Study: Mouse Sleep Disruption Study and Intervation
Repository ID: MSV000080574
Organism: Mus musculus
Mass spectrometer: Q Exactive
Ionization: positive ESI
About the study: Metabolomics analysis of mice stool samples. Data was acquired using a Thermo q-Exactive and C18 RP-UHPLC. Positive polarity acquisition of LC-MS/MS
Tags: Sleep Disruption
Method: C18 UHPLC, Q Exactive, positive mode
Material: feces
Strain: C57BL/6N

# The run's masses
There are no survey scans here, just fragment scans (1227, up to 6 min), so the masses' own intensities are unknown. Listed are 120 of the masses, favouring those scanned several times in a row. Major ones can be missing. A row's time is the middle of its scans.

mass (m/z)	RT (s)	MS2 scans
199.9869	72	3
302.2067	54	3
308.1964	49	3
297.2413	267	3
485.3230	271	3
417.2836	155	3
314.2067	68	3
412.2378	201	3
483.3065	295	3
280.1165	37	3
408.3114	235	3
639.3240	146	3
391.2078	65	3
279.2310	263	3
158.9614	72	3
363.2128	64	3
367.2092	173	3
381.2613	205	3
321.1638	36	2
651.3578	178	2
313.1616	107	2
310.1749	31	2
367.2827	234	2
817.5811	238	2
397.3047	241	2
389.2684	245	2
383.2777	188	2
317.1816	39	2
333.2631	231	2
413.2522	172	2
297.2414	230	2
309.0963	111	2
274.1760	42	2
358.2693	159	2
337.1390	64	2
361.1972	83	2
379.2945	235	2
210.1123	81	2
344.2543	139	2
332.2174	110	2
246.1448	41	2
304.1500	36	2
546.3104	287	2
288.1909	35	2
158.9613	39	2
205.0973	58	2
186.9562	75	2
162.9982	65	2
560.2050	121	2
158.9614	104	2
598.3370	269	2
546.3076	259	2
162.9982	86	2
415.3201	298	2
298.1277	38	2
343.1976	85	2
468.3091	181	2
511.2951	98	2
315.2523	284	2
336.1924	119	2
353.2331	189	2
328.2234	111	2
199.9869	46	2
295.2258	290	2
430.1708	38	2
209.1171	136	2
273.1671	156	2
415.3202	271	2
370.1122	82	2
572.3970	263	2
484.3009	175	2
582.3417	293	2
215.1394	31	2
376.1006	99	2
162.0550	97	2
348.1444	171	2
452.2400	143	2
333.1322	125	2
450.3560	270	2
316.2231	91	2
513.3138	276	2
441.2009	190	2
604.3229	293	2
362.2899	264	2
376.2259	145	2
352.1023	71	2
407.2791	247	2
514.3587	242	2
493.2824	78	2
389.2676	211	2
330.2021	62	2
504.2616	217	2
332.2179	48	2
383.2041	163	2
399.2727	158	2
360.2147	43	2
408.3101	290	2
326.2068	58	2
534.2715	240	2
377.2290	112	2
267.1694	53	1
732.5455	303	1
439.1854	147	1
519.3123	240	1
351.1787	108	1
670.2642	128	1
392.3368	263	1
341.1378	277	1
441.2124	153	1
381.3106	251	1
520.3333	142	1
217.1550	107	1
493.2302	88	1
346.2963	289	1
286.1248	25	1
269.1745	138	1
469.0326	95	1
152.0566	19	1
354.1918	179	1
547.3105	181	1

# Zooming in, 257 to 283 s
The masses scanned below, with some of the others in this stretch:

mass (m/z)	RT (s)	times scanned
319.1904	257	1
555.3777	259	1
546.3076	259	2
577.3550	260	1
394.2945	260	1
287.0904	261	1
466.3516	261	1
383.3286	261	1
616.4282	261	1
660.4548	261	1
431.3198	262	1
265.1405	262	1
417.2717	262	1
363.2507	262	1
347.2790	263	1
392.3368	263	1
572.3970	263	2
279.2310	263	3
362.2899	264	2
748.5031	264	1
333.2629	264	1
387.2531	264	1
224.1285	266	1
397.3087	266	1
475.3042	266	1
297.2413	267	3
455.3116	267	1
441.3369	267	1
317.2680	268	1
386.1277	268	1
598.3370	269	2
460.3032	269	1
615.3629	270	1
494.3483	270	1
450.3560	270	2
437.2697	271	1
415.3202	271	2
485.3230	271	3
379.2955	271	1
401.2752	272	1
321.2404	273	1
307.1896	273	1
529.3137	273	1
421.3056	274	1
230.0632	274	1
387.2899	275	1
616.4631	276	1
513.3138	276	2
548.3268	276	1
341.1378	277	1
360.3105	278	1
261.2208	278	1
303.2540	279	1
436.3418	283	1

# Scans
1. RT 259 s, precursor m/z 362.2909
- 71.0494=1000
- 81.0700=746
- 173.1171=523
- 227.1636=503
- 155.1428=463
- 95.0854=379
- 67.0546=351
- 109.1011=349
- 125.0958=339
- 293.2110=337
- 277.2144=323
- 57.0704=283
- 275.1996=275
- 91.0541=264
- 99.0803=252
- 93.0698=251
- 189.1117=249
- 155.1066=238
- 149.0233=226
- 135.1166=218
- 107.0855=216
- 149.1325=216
A weak lead: FA 19:1;O3, C19H36O5, [M+NH4]+.
Peaks:
57.0704: C4H9+
67.0546: C5H7+
71.0494: C4H7O+
81.0700: C6H9+
91.0541: C7H7+
93.0698: C7H9+
95.0854: C7H11+
99.0803: C6H11O+
107.0855: C8H11+
109.1011: C8H13+
125.0958: C8H13O+
135.1166: C10H15+
149.1325: C11H17+
155.1066: C9H15O2+
155.1428: C10H19O+
173.1171: C9H17O3+ (loss of C10H23NO2)
189.1117: C9H17O4+ (loss of C10H23NO)
277.2144: C18H29O2+

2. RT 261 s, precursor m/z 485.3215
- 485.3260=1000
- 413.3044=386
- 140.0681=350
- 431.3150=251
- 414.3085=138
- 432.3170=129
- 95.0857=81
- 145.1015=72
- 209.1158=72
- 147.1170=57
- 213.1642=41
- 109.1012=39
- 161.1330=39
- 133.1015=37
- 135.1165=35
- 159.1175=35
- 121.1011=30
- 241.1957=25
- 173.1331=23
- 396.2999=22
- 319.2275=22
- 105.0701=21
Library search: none. Formula: undetermined. Fragments with one fitting formula: 173.1331 C13H17+, 161.1330 C12H17+, 159.1175 C12H15+, 147.1170 C11H15+, 145.1015 C11H13+, 135.1165 C10H15+, 133.1015 C10H13+, 121.1011 C9H13+, 109.1012 C8H13+, 105.0701 C8H9+, 95.0857 C7H11+.

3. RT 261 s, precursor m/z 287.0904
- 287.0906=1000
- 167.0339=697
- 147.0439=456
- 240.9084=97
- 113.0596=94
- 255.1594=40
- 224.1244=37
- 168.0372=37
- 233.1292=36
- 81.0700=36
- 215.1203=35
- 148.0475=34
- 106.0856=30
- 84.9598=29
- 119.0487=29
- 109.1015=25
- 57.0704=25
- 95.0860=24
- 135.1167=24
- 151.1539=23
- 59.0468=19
Likely Sakuranetin, COc1cc(O)c2c(c1)OC(c1ccc(O)cc1)CC2=O (C16H14O5, [M+H]+). Class: Flavonoids.
Possible structures for C16H14O5 [M+H]+ (probability):
71% Sakuranetin, COc1cc(O)c2c(c1)OC(c1ccc(O)cc1)CC2=O
29% not listed
Peaks:
81.0700: C6H9+
113.0596: C6H9O2+ (loss of C10H6O3)
119.0487: C8H7O+ (loss of C8H8O4)
147.0439: C9H7O2+ (loss of C7H8O3)
167.0339: C8H7O4+ (loss of C8H8O)
287.0906: C16H15O5+ precursor

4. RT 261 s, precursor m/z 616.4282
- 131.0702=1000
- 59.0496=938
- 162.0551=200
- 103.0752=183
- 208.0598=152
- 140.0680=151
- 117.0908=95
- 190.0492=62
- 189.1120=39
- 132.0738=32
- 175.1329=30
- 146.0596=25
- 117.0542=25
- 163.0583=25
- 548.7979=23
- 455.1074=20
Ion formula probably C29H62NO12+.
Peaks:
59.0496: C3H7O+
103.0752: C5H11O2+
117.0908: C6H13O2+
131.0702: C6H11O3+
162.0551: C9H8NO2+
190.0492: C10H8NO3+
208.0598: C10H10NO4+

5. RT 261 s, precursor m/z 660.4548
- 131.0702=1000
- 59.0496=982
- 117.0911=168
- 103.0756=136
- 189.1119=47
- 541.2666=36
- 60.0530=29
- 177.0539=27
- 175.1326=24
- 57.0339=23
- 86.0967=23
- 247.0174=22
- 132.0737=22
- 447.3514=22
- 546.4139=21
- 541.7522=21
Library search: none. Formula: undetermined. Fragments with one fitting formula: 103.0756 C5H11O2+, 59.0496 C3H7O+.

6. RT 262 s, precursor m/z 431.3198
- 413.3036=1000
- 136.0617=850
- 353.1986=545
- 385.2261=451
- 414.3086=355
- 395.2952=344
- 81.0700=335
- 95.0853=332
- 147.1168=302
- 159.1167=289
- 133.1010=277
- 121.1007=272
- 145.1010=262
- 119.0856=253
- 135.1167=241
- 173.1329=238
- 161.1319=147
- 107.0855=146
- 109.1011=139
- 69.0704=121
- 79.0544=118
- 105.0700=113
Ion formula probably C23H44NO6+. What was isolated is the M+1 isotope of that ion.

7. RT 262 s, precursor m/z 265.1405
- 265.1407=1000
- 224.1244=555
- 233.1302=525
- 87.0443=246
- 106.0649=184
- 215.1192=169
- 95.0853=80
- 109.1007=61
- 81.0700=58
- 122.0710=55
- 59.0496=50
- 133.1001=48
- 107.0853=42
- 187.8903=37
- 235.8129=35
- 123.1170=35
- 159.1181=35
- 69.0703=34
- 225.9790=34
Ion formula C13H22NaO4+; adduct and structure open. This ion alone may not settle the call. Much of the strong signal is not assigned to this ion.

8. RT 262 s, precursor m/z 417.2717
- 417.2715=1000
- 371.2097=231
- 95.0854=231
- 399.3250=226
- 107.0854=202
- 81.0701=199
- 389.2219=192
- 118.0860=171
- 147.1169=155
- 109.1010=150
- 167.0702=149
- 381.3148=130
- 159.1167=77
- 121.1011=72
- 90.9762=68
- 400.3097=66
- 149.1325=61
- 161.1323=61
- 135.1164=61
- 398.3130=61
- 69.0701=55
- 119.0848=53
Ion formula probably C24H37N2O4+. This ion alone may not settle the call.
Peaks:
69.0701: C5H9+
81.0701: C6H9+
95.0854: C7H11+
107.0854: C8H11+
109.1010: C8H13+
118.0860: C5H12NO2+
119.0848: C9H11+
121.1011: C9H13+
135.1164: C10H15+
147.1169: C11H15+
149.1325: C11H17+
159.1167: C12H15+
161.1323: C12H17+
167.0702: C9H11O3+
371.2097: C22H29NO4+•
417.2715: C24H37N2O4+ precursor

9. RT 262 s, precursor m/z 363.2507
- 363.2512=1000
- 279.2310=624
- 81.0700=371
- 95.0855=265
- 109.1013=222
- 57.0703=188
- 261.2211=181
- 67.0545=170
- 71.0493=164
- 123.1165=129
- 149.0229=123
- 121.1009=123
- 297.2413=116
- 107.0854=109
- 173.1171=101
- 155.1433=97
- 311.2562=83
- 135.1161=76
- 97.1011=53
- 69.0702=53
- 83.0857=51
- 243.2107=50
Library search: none. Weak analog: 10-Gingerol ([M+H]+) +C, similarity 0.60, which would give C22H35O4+. Ranked ion formulas (unconfirmed): C22H35O4+ 0.48. Fragments with one fitting formula: 155.1433 C10H19O+, 135.1161 C10H15+, 123.1165 C9H15+, 121.1009 C9H13+, 109.1013 C8H13+, 107.0854 C8H11+, 97.1011 C7H13+, 95.0855 C7H11+, 83.0857 C6H11+, 81.0700 C6H9+, 69.0702 C5H9+, 67.0545 C5H7+, 57.0703 C4H9+.

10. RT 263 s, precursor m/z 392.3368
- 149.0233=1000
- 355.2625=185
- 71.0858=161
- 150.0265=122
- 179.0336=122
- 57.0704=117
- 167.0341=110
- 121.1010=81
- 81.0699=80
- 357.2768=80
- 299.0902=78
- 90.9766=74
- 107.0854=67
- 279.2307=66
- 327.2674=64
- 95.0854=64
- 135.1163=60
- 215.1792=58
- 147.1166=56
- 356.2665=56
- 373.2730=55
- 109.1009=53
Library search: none. Formula: undetermined. Fragments with one fitting formula: 147.1166 C11H15+, 135.1163 C10H15+, 121.1010 C9H13+, 109.1009 C8H13+, 107.0854 C8H11+, 95.0854 C7H11+, 81.0699 C6H9+, 71.0858 C5H11+, 57.0704 C4H9+.

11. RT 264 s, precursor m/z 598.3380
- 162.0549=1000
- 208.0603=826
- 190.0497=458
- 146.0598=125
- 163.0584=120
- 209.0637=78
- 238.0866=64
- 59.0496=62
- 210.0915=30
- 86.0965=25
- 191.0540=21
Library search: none. Ranked ion formulas (unconfirmed): C31H52NO8S+ 0.14. Fragments with one fitting formula: 59.0496 C3H7O+.

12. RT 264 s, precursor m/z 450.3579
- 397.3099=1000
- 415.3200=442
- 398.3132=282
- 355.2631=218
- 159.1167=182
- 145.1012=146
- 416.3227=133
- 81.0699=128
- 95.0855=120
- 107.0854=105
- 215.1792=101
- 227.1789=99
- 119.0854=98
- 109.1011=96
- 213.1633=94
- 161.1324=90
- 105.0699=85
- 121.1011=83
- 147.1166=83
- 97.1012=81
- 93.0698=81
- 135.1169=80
Ion C27H48NO4+, likely [M+NH4]+ of C27H44O4; structure open. Class: Steroids and steroid derivatives.
Possible structures for C27H44O4 [M+NH4]+ (probability):
17% 3beta,7alpha-Dihydroxy-5-cholestenoate, CC(CCCC(C)C1CCC2C3C(O)C=C4CC(O)CCC4(C)C3CCC12C)C(=O)O
3% CC(CCCC(C)C1CCC2C3=CCC4CC(O)CCC4(C)C3CC(O)C21C)C(=O)O (in silico)
80% not listed
Peaks:
81.0699: C6H9+
93.0698: C7H9+
95.0855: C7H11+
97.1012: C7H13+
105.0699: C8H9+
107.0854: C8H11+
109.1011: C8H13+
119.0854: C9H11+
121.1011: C9H13+
135.1169: C10H15+
145.1012: C11H13+
147.1166: C11H15+
159.1167: C12H15+
161.1324: C12H17+
213.1633: C16H21+
215.1792: C16H23+
227.1789: C17H23+
355.2631: C24H35O2+
397.3099: C27H41O2+ (loss of 2 H2O + NH3)
415.3200: C27H43O3+ (loss of H2O + NH3)

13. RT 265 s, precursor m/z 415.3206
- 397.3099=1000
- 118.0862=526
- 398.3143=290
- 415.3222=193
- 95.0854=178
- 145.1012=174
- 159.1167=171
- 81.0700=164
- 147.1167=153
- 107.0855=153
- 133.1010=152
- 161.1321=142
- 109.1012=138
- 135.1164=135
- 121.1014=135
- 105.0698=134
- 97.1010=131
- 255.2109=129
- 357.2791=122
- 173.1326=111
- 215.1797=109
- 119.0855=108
Comes out with scan 12, and together they fit one molecule, C27H44O4, as [M+NH4]+ there and [M+H-H2O]+ here. Going by this scan only: Likely trihydroxycholestanoic acid, CC(CCCC(C)C1CCC2C3C(O)CC4CC(O)CCC4(C)C3CC(O)C12C)C(=O)O or a close isomer (C27H46O5, [M+H-2H2O]+). Class: Steroids and steroid derivatives.
Possible structures for C27H46O5 [M+H-2H2O]+ (probability):
21% trihydroxycholestanoic acid, CC(CCCC(C)C1CCC2C3C(O)CC4CC(O)CCC4(C)C3CC(O)C12C)C(=O)O
6% CC(CCCC(C)C1CC(O)C2C3C(O)CC4CC(O)CCC4(C)C3CCC12C)C(=O)O
4% CCC1C(O)C2C(CC(O)C3(C)C(C(C)CC(C)C(=O)O)CCC23)C2(C)CCC(O)CC12
69% not listed
Peaks:
81.0700: C6H9+
95.0854: C7H11+
97.1010: C7H13+
105.0698: C8H9+
107.0855: C8H11+
109.1012: C8H13+
119.0855: C9H11+
121.1014: C9H13+
133.1010: C10H13+
135.1164: C10H15+
145.1012: C11H13+
147.1167: C11H15+
159.1167: C12H15+
161.1321: C12H17+
173.1326: C13H17+
215.1797: C16H23+
255.2109: C19H27+ (loss of C8H16O3)
357.2791: C24H37O2+ (loss of C3H6O)
397.3099: C27H41O2+ (loss of H2O)
415.3222: C27H43O3+ precursor

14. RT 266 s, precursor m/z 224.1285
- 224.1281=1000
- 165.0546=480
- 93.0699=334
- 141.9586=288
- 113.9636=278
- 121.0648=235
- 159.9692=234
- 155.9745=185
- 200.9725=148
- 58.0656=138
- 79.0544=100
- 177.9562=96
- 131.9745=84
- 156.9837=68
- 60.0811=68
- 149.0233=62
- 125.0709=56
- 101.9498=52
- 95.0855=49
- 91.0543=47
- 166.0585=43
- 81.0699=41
Ion formula C12H18NO3+; adduct and structure open.

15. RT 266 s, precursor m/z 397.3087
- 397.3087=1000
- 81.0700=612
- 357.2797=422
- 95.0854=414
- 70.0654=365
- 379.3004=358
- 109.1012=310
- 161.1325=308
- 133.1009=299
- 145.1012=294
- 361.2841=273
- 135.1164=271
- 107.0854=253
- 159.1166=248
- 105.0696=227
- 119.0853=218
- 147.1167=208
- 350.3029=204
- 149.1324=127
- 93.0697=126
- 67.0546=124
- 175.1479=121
Elutes with scan 12, and together they fit one molecule, C27H44O4, as [M+NH4]+ there and [M+H-2H2O]+ here. Going by this scan only: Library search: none. Formula: undetermined. Fragments with one fitting formula: 161.1325 C12H17+, 159.1166 C12H15+, 149.1324 C11H17+, 147.1167 C11H15+, 145.1012 C11H13+, 135.1164 C10H15+, 133.1009 C10H13+, 119.0853 C9H11+, 109.1012 C8H13+, 107.0854 C8H11+, 105.0696 C8H9+, 95.0854 C7H11+, 93.0697 C7H9+, 81.0700 C6H9+, 70.0654 C4H8N+, 67.0546 C5H7+. Possible markers: 70.0654 (proline immonium).

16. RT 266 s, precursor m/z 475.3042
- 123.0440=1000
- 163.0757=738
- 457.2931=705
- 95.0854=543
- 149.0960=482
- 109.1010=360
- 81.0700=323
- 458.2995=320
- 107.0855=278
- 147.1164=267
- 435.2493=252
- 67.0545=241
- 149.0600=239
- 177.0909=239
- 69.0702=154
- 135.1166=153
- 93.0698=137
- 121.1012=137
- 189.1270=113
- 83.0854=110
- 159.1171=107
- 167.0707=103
Ion formula probably C26H44NaO6+. This ion alone may not settle the call.
Peaks:
67.0545: C5H7+
69.0702: C5H9+
81.0700: C6H9+
83.0854: C6H11+
93.0698: C7H9+
95.0854: C7H11+
107.0855: C8H11+
109.1010: C8H13+
121.1012: C9H13+
123.0440: C7H7O2+
135.1166: C10H15+
147.1164: C11H15+
149.0600: C9H9O2+
149.0960: C10H13O+
159.1171: C12H15+
163.0757: C10H11O2+
167.0707: C9H11O3+
177.0909: C11H13O2+
189.1270: C13H17O+
457.2931: C26H42NaO5+ (loss of H2O)
458.2995: C26H43NaO5+•

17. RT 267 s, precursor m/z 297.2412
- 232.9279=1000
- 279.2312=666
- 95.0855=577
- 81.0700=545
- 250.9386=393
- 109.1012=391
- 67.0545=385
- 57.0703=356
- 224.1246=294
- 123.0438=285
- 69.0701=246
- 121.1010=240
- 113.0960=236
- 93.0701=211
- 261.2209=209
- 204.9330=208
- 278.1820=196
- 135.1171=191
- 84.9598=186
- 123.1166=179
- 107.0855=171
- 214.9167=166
Ion formula C18H33O3+; adduct and structure open.
Peaks:
57.0703: C4H9+
67.0545: C5H7+
69.0701: C5H9+
81.0700: C6H9+
93.0701: C7H9+
95.0855: C7H11+
107.0855: C8H11+ (loss of C10H22O3)
109.1012: C8H13+ (loss of C10H20O3)
113.0960: C7H13O+ (loss of C11H20O2)
121.1010: C9H13+ (loss of C9H20O3)
123.0438: C7H7O2+
123.1166: C9H15+ (loss of C9H18O3)
135.1171: C10H15+ (loss of C8H18O3)
261.2209: C18H29O+ (loss of 2 H2O)
279.2312: C18H31O2+ (loss of H2O)

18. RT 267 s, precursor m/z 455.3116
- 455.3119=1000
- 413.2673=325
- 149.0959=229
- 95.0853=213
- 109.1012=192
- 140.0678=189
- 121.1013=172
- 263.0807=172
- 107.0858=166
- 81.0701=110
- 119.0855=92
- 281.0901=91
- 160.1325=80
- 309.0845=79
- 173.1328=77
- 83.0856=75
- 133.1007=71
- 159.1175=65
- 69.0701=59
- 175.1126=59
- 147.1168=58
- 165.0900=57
Appears at about the same time as scan 12, and the two masses fit one molecule, C27H44O4, as [M+NH4]+ there and [M+Na]+ here. Going by this scan only: Ion formula probably C29H43O4+. This scan alone may not settle the call.
Peaks:
69.0701: C5H9+
81.0701: C6H9+
83.0856: C6H11+
95.0853: C7H11+
107.0858: C8H11+
109.1012: C8H13+
119.0855: C9H11+
121.1013: C9H13+
133.1007: C10H13+
147.1168: C11H15+
149.0959: C10H13O+
159.1175: C12H15+
165.0900: C10H13O2+
173.1328: C13H17+
175.1126: C12H15O+
413.2673: C26H37O4+ (loss of C3H6)
455.3119: C29H43O4+ precursor

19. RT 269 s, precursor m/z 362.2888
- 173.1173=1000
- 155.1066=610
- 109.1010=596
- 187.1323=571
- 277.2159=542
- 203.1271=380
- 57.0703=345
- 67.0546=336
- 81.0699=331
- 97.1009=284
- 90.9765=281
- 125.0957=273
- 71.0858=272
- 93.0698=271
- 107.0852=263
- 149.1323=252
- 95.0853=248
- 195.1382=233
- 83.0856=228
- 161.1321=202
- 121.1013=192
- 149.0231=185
Ion C19H40NO5+, likely [M+NH4]+ of C19H36O5; structure open.
Peaks:
57.0703: C4H9+
67.0546: C5H7+
71.0858: C5H11+
81.0699: C6H9+
83.0856: C6H11+
93.0698: C7H9+
95.0853: C7H11+
97.1009: C7H13+
107.0852: C8H11+
109.1010: C8H13+
121.1013: C9H13+
125.0957: C8H13O+
149.1323: C11H17+
155.1066: C9H15O2+
161.1321: C12H17+
173.1173: C9H17O3+ (loss of C10H23NO2)
187.1323: C10H19O3+ (loss of C9H21NO2)
195.1382: C12H19O2+
203.1271: C10H19O4+ (loss of C9H21NO)
277.2159: C18H29O2+

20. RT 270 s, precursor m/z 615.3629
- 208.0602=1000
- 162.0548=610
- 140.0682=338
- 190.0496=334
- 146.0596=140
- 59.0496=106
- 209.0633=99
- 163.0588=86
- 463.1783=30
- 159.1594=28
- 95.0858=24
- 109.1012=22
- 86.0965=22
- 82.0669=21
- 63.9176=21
Ion formula probably C34H51N2O8+. Class: Steroids and steroid derivatives.
Peaks:
59.0496: C3H7O+
146.0596: C9H8NO+
162.0548: C9H8NO2+
190.0496: C10H8NO3+
208.0602: C10H10NO4+

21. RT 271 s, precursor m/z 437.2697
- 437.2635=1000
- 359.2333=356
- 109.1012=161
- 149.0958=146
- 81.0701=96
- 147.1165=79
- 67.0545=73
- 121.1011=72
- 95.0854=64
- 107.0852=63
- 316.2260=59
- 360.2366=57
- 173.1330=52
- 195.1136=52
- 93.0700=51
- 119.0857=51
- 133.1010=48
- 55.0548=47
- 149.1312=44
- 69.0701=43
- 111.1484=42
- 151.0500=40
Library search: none. Formula: undetermined. Fragments with one fitting formula: 173.1330 C13H17+, 147.1165 C11H15+, 133.1010 C10H13+, 121.1011 C9H13+, 119.0857 C9H11+, 109.1012 C8H13+, 107.0852 C8H11+, 95.0854 C7H11+, 93.0700 C7H9+, 81.0701 C6H9+, 69.0701 C5H9+, 67.0545 C5H7+, 55.0548 C4H7+.

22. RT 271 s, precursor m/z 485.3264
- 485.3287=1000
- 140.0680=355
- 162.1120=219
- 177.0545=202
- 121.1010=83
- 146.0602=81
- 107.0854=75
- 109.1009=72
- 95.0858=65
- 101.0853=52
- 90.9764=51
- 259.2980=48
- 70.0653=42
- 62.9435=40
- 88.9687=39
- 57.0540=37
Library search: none. Formula: undetermined. Fragments with one fitting formula: 121.1010 C9H13+, 109.1009 C8H13+, 107.0854 C8H11+, 95.0858 C7H11+, 70.0653 C4H8N+.

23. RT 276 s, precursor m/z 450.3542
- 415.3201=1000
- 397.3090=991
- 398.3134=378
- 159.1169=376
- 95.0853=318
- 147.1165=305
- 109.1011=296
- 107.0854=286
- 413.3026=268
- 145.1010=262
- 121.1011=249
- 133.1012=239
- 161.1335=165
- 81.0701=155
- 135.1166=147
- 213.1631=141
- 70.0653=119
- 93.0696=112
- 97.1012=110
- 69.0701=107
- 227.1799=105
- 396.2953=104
Ion C27H48NO4+, likely [M+NH4]+ of C27H44O4; structure open. Class: Steroids and steroid derivatives.
Possible structures for C27H44O4 [M+NH4]+ (probability):
17% 3beta,7alpha-Dihydroxy-5-cholestenoate, CC(CCCC(C)C1CCC2C3C(O)C=C4CC(O)CCC4(C)C3CCC12C)C(=O)O
3% CC(CCCC(C)C1CCC2C3=CCC4CC(O)CCC4(C)C3CC(O)C21C)C(=O)O (in silico)
80% not listed
Peaks:
69.0701: C5H9+
81.0701: C6H9+
93.0696: C7H9+
95.0853: C7H11+
97.1012: C7H13+
107.0854: C8H11+
109.1011: C8H13+
121.1011: C9H13+
133.1012: C10H13+
135.1166: C10H15+
145.1010: C11H13+
147.1165: C11H15+
159.1169: C12H15+
161.1335: C12H17+
213.1631: C16H21+
227.1799: C17H23+
397.3090: C27H41O2+ (loss of 2 H2O + NH3)
415.3201: C27H43O3+ (loss of H2O + NH3)

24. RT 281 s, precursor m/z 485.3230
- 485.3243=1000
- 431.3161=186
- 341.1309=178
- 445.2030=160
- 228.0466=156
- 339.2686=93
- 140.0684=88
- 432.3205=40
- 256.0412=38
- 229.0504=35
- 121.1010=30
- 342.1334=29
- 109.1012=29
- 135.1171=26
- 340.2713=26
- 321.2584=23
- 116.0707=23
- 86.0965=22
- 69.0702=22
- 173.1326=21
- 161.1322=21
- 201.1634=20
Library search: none. Formula: undetermined. Fragments with one fitting formula: 173.1326 C13H17+, 161.1322 C12H17+, 135.1171 C10H15+, 121.1010 C9H13+, 116.0707 C5H10NO2+, 109.1012 C8H13+, 86.0965 C5H12N+, 69.0702 C5H9+.

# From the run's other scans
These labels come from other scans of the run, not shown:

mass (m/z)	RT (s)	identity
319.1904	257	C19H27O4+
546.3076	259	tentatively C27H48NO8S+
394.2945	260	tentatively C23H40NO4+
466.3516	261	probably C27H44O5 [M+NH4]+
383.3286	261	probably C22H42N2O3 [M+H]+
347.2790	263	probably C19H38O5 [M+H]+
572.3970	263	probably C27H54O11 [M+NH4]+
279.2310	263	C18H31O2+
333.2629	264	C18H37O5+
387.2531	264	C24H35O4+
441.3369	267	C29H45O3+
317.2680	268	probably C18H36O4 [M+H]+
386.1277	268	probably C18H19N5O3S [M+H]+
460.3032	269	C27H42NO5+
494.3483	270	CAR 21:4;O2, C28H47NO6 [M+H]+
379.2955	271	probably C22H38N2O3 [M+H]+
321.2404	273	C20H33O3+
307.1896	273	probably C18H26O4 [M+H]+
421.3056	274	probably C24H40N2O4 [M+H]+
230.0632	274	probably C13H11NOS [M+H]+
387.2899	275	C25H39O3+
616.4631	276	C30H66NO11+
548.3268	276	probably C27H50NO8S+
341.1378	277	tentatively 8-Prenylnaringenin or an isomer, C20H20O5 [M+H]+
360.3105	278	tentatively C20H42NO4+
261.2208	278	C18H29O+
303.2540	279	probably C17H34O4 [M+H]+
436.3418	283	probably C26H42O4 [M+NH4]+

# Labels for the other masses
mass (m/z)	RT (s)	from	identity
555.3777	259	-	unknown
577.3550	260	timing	probably [M+Na]+ of the molecule that gives 572.3970 (C27H54O11)
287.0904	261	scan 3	likely Sakuranetin, C16H14O5 [M+H]+
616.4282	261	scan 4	tentatively C29H62NO12+
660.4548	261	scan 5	unknown
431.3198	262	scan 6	perhaps an isotope peak of C23H44NO6+
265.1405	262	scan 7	probably C13H22NaO4+ (the spectrum may be mixed)
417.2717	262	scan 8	tentatively C24H37N2O4+
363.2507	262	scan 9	unknown
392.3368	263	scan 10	unknown
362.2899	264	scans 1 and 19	tentatively FA 19:1;O3, C19H36O5 [M+NH4]+
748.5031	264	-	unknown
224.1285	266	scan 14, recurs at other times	probably C12H18NO3+ (perhaps background, or a peak's tail)
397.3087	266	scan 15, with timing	probably [M+H-2H2O]+ of the molecule that gives 450.3560 (C27H44O4)
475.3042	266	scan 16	tentatively C26H44NaO6+
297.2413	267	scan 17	C18H33O3+
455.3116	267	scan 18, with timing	tentatively C29H43O4+, though it may just be [M+Na]+ of the molecule that gives 450.3560 (C27H44O4)
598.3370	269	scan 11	unknown
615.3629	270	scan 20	tentatively C34H51N2O8+
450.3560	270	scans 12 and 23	probably C27H44O4 [M+NH4]+
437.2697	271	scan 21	unknown
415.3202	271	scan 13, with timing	likely trihydroxycholestanoic acid or an isomer, C27H46O5 [M+H-2H2O]+, though it may just be [M+H-H2O]+ of the molecule that gives 450.3560 (C27H44O4)
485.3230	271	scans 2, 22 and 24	unknown
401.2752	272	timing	probably [M+Na]+ of the molecule that gives 379.2955 (C22H38N2O3)
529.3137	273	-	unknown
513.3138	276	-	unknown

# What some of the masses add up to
- At 263 s, 2 masses probably come from one molecule, C27H54O11: 572.3970 [M+NH4]+ and 577.3550 [M+Na]+.
- At 270 s, 2 masses probably come from one molecule, C27H44O4: 450.3560 [M+NH4]+ and 397.3087 [M+H-2H2O]+.
- At 271 s, 2 masses probably come from one molecule, C22H38N2O3: 379.2955 [M+H]+ and 401.2752 [M+Na]+.